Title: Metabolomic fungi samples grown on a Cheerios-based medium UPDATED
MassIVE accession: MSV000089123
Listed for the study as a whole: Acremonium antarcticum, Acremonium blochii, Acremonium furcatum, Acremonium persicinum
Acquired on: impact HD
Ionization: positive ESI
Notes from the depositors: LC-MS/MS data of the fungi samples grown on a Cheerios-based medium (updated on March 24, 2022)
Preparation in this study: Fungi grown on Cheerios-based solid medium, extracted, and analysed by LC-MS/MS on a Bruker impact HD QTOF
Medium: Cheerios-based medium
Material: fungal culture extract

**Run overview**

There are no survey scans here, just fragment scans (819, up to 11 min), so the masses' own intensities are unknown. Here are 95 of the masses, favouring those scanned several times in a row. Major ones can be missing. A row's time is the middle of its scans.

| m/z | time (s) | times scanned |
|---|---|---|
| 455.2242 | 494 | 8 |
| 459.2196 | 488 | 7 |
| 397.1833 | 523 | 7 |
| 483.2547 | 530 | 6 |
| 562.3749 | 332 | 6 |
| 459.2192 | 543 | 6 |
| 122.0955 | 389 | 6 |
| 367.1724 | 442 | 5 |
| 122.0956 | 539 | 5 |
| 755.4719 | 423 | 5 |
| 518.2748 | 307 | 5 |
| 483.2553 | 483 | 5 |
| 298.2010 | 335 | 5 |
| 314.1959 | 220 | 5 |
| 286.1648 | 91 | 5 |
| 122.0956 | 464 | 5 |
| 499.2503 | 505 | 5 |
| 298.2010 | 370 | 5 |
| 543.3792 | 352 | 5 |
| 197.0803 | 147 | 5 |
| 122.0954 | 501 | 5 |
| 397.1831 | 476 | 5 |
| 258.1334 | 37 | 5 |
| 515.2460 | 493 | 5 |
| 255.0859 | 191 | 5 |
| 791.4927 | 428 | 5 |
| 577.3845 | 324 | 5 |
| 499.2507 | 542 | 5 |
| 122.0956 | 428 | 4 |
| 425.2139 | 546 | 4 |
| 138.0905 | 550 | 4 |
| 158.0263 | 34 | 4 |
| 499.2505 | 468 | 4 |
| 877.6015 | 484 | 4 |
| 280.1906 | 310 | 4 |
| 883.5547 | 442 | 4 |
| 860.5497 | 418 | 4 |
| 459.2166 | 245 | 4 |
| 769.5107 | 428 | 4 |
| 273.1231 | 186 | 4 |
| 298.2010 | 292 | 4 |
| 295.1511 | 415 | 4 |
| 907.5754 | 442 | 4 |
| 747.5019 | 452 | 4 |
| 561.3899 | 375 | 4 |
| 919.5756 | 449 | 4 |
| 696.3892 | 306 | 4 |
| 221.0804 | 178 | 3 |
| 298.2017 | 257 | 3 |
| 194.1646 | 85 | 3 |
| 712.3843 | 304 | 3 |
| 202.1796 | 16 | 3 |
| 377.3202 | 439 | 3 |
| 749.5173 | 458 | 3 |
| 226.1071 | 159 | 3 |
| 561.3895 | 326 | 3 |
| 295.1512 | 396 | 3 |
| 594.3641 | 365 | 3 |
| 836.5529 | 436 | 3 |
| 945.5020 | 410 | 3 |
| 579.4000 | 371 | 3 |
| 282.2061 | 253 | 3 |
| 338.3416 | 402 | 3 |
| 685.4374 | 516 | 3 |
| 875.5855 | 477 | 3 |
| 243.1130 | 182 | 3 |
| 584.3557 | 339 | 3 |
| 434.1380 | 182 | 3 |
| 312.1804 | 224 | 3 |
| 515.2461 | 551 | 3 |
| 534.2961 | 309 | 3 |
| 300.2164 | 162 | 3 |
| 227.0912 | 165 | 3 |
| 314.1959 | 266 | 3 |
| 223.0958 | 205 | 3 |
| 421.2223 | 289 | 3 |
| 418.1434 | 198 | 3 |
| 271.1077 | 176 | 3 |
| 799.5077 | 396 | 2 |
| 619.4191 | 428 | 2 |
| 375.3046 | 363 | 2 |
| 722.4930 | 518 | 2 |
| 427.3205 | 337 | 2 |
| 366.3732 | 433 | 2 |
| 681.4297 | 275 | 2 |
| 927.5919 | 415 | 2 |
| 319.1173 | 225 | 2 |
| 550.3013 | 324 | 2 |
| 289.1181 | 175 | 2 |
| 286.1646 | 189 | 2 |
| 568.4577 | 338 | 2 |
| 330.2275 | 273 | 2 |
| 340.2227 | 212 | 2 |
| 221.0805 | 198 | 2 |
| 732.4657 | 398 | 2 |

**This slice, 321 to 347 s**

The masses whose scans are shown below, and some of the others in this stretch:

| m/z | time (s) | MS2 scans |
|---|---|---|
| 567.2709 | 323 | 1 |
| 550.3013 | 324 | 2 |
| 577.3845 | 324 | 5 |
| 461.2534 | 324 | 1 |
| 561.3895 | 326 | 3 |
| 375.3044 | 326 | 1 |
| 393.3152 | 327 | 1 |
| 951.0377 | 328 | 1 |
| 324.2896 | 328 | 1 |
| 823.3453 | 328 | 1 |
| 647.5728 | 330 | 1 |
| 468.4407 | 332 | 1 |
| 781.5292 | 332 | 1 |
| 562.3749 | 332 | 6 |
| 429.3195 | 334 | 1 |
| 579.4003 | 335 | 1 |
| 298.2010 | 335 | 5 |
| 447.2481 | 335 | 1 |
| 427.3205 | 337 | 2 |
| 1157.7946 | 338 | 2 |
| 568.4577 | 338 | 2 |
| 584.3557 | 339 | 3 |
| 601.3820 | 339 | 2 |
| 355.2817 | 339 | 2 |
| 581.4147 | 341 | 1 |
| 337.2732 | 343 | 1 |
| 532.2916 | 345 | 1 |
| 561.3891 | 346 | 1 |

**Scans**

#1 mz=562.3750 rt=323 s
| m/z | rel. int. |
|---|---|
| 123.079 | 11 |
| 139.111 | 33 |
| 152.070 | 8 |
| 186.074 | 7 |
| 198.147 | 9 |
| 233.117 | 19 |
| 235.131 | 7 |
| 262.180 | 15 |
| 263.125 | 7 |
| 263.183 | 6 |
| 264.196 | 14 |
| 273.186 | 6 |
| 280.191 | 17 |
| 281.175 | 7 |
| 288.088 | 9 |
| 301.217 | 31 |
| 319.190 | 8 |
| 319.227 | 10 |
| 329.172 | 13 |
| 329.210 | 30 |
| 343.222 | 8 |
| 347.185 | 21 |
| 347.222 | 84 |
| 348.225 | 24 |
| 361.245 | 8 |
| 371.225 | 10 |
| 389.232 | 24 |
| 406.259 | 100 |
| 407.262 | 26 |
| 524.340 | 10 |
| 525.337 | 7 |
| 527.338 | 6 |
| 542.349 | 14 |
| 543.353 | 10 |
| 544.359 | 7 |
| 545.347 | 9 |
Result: Fragments with one fitting formula: 152.070 C8H10NO2+.

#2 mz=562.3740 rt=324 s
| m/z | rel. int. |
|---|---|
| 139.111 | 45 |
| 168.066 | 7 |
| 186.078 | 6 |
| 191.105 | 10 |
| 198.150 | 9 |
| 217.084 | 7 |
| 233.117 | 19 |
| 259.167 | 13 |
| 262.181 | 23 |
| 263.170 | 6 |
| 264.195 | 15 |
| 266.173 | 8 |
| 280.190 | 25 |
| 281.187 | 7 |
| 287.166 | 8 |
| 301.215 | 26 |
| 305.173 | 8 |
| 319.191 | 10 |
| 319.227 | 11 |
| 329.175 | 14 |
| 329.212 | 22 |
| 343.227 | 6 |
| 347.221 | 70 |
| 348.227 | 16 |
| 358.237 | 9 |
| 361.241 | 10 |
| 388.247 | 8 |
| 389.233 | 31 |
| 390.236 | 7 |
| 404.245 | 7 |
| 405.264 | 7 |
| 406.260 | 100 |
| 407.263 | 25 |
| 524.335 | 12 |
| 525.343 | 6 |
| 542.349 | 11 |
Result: Unknown.

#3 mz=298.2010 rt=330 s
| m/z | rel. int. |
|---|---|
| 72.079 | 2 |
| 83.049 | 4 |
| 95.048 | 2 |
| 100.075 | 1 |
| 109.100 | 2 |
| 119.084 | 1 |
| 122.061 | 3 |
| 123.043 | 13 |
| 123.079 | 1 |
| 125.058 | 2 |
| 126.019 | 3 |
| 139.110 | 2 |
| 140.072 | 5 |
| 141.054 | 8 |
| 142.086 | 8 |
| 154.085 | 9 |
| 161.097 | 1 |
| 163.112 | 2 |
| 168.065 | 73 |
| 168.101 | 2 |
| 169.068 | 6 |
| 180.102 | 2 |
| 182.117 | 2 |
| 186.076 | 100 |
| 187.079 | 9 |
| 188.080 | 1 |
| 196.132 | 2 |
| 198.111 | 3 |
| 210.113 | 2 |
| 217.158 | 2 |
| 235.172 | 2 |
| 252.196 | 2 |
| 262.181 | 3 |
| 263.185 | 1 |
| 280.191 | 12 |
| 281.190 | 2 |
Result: C16H28NO4+; most likely C16H27NO4 as [M+H]+. No structure assigned.
Peaks:
- m/z 280.191 C16H26NO3+ (loss of H2O)
- m/z 186.076 C8H12NO4+
- m/z 168.065 C8H10NO3+
- m/z 154.085 C8H12NO2+
- m/z 142.086 C7H12NO2+
- m/z 141.054 C7H9O3+

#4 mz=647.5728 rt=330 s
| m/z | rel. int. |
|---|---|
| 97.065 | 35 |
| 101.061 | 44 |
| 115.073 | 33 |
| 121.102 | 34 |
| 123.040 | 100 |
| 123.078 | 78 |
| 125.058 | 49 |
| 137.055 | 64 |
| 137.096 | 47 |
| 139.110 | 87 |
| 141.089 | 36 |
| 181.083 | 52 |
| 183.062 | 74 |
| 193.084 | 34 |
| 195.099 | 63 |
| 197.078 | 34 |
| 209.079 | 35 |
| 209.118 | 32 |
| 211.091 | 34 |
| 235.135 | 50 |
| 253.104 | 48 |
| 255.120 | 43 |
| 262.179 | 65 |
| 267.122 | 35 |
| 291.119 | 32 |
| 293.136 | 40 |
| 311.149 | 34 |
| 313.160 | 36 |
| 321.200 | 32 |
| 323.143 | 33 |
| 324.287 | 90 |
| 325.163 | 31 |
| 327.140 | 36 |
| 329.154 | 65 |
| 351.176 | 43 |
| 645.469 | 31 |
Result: Ion formula probably C40H75N2O4+. Another ion of the same compound would help confirm this.

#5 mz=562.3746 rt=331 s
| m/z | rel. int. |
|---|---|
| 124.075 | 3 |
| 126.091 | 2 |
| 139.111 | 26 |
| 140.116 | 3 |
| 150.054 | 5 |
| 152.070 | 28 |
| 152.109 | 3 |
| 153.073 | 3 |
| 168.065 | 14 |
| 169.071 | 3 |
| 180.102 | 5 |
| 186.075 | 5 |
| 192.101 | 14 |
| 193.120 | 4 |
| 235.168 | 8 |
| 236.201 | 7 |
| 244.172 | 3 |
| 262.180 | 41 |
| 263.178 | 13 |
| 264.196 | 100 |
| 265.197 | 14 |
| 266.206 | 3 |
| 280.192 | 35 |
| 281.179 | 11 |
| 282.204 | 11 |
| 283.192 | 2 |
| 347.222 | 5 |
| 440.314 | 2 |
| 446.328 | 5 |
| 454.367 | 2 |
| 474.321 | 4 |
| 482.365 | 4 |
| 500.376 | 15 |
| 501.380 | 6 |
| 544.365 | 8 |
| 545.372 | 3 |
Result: Fragments with one fitting formula: 168.065 C8H10NO3+, 139.111 C9H15O+.

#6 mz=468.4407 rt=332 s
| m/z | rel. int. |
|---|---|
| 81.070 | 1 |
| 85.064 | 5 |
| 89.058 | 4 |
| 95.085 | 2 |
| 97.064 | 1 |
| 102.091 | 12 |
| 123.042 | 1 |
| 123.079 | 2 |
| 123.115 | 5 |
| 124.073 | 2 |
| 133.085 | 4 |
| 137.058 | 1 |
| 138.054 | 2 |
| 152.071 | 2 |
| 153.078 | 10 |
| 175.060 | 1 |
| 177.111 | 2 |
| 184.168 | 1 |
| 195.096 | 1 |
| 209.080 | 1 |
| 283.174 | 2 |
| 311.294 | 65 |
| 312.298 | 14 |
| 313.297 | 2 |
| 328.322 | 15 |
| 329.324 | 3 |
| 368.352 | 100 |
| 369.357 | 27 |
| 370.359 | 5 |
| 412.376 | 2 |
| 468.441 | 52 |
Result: Tentatively CCCCCCCCCCCCCCCCCC(=O)OCCN1C(C)(C)CC(O)CC1(C)C or a related isomer (C29H57NO3, [M+H]+). Class: Fatty Acyls.
Peaks:
- m/z 468.441 C29H58NO3+ precursor
- m/z 368.352 C23H46NO2+
- m/z 311.294 C20H39O2+
- m/z 102.091 C5H12NO+
- m/z 85.064 C5H9O+

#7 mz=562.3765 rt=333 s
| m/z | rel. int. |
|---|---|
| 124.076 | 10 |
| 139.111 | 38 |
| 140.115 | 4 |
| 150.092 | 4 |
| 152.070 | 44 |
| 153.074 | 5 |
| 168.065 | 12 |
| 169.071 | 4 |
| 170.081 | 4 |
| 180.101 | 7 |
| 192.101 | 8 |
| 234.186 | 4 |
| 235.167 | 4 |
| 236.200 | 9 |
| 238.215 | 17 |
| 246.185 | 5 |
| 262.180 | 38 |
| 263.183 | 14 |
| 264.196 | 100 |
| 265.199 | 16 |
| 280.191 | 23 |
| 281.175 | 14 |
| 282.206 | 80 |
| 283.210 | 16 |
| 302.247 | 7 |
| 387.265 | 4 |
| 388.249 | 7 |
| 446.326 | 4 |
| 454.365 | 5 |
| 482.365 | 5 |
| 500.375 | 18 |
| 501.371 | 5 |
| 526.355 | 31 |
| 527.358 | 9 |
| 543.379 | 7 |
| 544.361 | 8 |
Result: Mass differences fit 2 H2O to 526.355. Fragments with one fitting formula: 168.065 C8H10NO3+, 152.070 C8H10NO2+, 124.076 C7H10NO+.

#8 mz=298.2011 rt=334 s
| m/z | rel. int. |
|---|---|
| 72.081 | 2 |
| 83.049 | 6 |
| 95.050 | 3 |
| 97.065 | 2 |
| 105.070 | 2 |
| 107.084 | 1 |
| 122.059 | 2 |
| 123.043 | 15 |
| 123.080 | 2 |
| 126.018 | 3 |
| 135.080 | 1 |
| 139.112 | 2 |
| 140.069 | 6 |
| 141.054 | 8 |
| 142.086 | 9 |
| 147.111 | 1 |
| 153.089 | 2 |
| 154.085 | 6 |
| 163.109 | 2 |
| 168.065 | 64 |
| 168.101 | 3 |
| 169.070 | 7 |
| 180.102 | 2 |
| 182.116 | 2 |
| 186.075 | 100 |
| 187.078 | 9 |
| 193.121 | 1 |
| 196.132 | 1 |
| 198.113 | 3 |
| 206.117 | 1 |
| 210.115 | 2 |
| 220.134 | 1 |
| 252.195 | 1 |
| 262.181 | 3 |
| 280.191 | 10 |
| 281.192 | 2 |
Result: C16H28NO4+; most likely C16H27NO4 as [M+H]+. No structure assigned.
Peaks:
- m/z 186.075 C8H12NO4+
- m/z 168.065 C8H10NO3+
- m/z 154.085 C8H12NO2+
- m/z 142.086 C7H12NO2+
- m/z 141.054 C7H9O3+
- m/z 140.069 C7H10NO2+
- m/z 83.049 C5H7O+

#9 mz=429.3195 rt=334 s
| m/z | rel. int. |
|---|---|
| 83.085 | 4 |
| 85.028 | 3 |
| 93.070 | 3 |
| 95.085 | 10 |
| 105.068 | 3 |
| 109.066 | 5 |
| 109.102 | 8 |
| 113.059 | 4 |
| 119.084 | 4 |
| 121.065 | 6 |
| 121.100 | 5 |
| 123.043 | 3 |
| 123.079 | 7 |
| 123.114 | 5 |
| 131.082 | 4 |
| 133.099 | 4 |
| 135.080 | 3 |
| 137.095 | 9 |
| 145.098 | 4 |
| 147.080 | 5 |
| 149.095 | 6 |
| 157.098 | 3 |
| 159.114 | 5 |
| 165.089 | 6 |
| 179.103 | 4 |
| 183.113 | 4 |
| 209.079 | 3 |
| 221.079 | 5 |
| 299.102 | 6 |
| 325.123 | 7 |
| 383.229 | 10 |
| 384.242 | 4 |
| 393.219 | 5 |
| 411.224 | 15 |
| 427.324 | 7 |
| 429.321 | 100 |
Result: Fragments with one fitting formula: 135.080 C9H11O+, 121.100 C9H13+, 121.065 C8H9O+, 119.084 C9H11+, 113.059 C6H9O2+, 95.085 C7H11+, 93.070 C7H9+, 85.028 C4H5O2+, 83.085 C6H11+.

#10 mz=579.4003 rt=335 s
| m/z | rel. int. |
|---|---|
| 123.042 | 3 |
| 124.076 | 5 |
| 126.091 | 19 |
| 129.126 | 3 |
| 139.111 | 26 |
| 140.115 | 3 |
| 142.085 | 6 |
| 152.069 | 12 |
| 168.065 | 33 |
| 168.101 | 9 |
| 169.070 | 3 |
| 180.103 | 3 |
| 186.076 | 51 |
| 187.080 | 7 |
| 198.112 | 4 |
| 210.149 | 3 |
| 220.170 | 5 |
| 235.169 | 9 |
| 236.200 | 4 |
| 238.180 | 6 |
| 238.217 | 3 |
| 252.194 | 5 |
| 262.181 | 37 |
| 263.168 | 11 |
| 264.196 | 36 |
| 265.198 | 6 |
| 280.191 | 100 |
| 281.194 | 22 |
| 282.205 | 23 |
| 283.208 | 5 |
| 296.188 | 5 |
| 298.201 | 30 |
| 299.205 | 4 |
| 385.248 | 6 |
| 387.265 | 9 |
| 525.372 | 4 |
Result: Fragments with one fitting formula: 168.065 C8H10NO3+, 126.091 C7H12NO+.

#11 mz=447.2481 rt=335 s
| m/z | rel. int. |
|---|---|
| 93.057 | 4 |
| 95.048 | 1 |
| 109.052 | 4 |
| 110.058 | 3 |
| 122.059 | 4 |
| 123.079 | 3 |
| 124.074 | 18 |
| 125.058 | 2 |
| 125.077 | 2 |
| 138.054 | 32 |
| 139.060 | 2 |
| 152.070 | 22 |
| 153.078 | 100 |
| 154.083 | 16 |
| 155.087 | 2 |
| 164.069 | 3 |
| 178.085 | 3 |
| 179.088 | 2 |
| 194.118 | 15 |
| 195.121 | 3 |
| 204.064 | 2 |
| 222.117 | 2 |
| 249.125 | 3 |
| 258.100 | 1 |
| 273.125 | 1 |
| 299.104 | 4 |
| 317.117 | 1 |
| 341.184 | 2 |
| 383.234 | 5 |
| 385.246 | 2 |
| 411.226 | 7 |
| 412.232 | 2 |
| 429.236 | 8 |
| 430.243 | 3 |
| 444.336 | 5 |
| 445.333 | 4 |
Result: Fragments with one fitting formula: 152.070 C8H10NO2+, 138.054 C7H8NO2+.

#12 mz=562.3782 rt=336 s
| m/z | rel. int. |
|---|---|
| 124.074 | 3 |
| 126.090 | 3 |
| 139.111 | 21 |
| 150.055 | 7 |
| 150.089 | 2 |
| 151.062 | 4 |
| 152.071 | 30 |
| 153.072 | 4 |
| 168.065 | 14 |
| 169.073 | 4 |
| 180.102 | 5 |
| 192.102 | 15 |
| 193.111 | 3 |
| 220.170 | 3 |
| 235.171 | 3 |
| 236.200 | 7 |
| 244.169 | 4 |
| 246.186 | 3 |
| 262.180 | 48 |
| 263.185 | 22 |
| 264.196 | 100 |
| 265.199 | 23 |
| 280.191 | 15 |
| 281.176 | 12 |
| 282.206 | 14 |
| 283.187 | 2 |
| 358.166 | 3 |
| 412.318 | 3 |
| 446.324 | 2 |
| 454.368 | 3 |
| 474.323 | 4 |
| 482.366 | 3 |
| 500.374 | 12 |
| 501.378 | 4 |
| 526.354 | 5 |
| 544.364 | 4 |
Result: Fragments with one fitting formula: 168.065 C8H10NO3+, 139.111 C9H15O+.

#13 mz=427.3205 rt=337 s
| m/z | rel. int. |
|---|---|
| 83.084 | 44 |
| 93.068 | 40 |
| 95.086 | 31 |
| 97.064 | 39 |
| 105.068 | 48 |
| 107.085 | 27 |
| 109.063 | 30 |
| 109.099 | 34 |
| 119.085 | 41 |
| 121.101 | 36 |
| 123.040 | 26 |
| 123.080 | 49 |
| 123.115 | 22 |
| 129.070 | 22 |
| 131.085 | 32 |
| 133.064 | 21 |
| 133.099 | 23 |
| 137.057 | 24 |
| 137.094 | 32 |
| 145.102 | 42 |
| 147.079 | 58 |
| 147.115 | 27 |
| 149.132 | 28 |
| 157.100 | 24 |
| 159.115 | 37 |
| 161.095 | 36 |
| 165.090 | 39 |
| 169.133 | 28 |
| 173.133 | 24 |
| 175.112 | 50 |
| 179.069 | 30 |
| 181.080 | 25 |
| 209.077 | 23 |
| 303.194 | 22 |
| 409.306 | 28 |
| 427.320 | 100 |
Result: Ion formula C28H43O3+; adduct and structure open.
Peaks:
- m/z 427.320 C28H43O3+ precursor
- m/z 409.306 C28H41O2+ (loss of H2O)
- m/z 303.194 C19H27O3+
- m/z 179.069 C10H11O3+
- m/z 165.090 C10H13O2+
- m/z 161.095 C11H13O+
- m/z 157.100 C12H13+
- m/z 149.132 C11H17+
- m/z 147.115 C11H15+
- m/z 147.079 C10H11O+
- m/z 133.064 C9H9O+
- m/z 131.085 C10H11+
- m/z 129.070 C10H9+
- m/z 121.101 C9H13+
- m/z 119.085 C9H11+
- m/z 107.085 C8H11+
- m/z 97.064 C6H9O+
- m/z 95.086 C7H11+
- m/z 83.084 C6H11+

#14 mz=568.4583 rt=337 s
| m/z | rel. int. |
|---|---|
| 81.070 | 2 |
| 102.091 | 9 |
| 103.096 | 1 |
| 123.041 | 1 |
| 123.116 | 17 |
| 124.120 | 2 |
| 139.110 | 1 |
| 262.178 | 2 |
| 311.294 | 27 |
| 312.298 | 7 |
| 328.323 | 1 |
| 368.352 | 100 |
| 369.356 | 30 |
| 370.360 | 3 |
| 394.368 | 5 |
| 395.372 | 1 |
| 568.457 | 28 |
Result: C33H62NO6+; most likely C33H61NO6 as [M+H]+. No structure assigned.
Peaks:
- m/z 568.457 C33H62NO6+ precursor
- m/z 368.352 C23H46NO2+
- m/z 311.294 C20H39O2+
- m/z 123.116 C9H15+
- m/z 102.091 C5H12NO+
Chance of each structure for C33H61NO6 [M+H]+:
- CCCCCCCCCCCCCCCCCC(=O)OCCN1C(C)(C)CC(OC(=O)CCC(=O)O)CC1(C)C (in silico) 0.21
- none of these 0.79

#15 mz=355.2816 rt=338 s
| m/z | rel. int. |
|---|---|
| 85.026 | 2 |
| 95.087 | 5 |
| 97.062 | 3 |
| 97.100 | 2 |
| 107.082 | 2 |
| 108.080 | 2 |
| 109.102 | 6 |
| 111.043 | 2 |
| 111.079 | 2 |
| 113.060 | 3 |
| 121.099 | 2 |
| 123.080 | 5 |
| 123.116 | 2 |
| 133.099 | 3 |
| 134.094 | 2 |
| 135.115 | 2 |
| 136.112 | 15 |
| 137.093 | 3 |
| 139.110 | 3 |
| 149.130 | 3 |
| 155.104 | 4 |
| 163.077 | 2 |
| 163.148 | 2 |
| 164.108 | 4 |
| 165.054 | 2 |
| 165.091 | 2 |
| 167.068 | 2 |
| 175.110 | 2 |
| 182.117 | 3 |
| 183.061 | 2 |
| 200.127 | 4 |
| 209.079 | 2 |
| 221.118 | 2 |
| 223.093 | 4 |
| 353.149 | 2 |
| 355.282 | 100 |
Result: Fragments with one fitting formula: 136.112 C9H14N+, 123.116 C9H15+, 113.060 C6H9O2+, 108.080 C7H10N+.

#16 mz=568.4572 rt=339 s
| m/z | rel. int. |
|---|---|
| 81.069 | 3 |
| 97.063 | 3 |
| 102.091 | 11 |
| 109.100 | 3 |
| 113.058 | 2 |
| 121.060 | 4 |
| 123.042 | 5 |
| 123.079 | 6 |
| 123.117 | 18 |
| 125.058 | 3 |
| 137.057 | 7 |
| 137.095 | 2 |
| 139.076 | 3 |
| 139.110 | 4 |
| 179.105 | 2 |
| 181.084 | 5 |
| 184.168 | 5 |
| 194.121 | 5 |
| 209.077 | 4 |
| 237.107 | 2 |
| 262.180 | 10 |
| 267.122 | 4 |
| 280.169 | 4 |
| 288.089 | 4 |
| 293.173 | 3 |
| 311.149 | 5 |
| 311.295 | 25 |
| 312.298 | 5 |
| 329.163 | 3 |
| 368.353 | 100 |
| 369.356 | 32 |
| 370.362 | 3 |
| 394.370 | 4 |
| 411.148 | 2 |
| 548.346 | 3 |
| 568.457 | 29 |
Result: Ion formula probably C33H62NO6+. A better scan would help confirm this.

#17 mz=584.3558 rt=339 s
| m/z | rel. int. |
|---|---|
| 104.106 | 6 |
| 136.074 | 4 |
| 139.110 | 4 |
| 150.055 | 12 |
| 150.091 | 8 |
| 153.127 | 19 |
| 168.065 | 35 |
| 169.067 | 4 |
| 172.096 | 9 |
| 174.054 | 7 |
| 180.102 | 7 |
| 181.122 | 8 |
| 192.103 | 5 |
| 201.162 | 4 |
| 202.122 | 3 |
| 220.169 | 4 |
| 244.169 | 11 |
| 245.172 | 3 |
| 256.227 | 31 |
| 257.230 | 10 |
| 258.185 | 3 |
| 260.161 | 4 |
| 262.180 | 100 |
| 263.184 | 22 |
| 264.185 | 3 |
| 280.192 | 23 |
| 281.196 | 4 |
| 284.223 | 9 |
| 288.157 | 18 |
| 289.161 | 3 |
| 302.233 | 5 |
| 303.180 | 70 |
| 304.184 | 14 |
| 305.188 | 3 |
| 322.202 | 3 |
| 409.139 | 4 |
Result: Fragments with one fitting formula: 172.096 C8H14NO3+, 153.127 C10H17O+, 150.091 C9H12NO+, 104.106 C5H14NO+.

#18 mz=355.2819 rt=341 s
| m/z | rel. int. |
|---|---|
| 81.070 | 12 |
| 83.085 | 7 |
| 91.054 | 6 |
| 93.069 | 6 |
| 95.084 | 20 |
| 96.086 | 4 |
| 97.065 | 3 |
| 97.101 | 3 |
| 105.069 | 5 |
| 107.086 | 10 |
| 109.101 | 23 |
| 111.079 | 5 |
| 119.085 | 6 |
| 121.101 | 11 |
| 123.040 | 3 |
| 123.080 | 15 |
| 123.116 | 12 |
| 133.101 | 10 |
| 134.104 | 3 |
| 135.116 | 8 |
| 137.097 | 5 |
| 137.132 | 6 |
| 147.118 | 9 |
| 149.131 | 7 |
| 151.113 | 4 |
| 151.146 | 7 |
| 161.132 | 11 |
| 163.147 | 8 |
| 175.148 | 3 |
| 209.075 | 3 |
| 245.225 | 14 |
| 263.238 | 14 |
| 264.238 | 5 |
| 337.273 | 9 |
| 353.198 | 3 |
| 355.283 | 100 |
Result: C21H39O4+; most likely C21H38O4 as [M+H]+. No structure assigned.
Peaks:
- m/z 355.283 C21H39O4+ precursor
- m/z 337.273 C21H37O3+ (loss of H2O)
- m/z 245.225 C18H29+
- m/z 175.148 C13H19+
- m/z 163.147 C12H19+
- m/z 161.132 C12H17+
- m/z 137.132 C10H17+
- m/z 135.116 C10H15+
- m/z 133.101 C10H13+
- m/z 123.116 C9H15+
- m/z 121.101 C9H13+
- m/z 119.085 C9H11+
- m/z 111.079 C7H11O+
- m/z 109.101 C8H13+
- m/z 105.069 C8H9+
- m/z 97.101 C7H13+
- m/z 97.065 C6H9O+
- m/z 95.084 C7H11+
- m/z 93.069 C7H9+
- m/z 91.054 C7H7+
- m/z 83.085 C6H11+
- m/z 81.070 C6H9+

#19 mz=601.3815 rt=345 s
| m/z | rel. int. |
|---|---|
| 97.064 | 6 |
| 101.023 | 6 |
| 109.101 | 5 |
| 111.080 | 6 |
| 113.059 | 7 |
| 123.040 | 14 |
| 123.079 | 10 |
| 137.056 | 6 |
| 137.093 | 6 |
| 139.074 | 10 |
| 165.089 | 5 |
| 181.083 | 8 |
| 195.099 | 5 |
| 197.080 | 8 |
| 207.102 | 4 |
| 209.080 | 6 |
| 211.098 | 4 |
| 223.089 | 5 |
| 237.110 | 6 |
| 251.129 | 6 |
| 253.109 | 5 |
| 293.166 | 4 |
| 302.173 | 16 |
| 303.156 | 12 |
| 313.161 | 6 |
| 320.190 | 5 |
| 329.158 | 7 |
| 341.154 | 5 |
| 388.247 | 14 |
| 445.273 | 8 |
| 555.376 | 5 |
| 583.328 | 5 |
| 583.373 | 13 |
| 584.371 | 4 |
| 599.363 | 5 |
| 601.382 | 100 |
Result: Fragments with one fitting formula: 111.080 C7H11O+, 109.101 C8H13+, 101.023 C4H5O3+, 97.064 C6H9O+.

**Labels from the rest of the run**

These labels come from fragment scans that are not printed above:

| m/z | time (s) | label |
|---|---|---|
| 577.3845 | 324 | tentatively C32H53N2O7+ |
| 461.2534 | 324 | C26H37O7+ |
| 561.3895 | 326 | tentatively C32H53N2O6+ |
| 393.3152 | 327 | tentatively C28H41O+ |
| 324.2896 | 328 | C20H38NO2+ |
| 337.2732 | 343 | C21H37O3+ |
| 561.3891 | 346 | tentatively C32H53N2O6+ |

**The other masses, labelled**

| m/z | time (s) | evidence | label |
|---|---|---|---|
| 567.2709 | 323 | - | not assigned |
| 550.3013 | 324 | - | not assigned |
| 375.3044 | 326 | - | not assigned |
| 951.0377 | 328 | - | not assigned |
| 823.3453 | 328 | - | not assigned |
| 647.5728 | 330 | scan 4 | tentatively C40H75N2O4+ |
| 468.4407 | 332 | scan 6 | tentatively CCCCCCCCCCCCCCCCCC(=O)OCCN1C(C)(C)CC(O)CC1(C)C or an isomer, C29H57NO3 [M+H]+, usually a lab contaminant |
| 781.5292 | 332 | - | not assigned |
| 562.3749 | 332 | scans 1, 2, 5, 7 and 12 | not assigned |
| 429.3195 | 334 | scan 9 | not assigned |
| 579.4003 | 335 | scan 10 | not assigned |
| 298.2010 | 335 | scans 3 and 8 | probably C16H27NO4 [M+H]+ |
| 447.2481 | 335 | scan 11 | not assigned |
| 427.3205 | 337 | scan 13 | C28H43O3+ |
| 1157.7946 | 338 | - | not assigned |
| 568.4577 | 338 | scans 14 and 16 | probably C33H61NO6 [M+H]+ |
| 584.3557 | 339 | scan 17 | not assigned |
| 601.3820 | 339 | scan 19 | not assigned |
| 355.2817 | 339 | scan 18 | probably C21H38O4 [M+H]+ |
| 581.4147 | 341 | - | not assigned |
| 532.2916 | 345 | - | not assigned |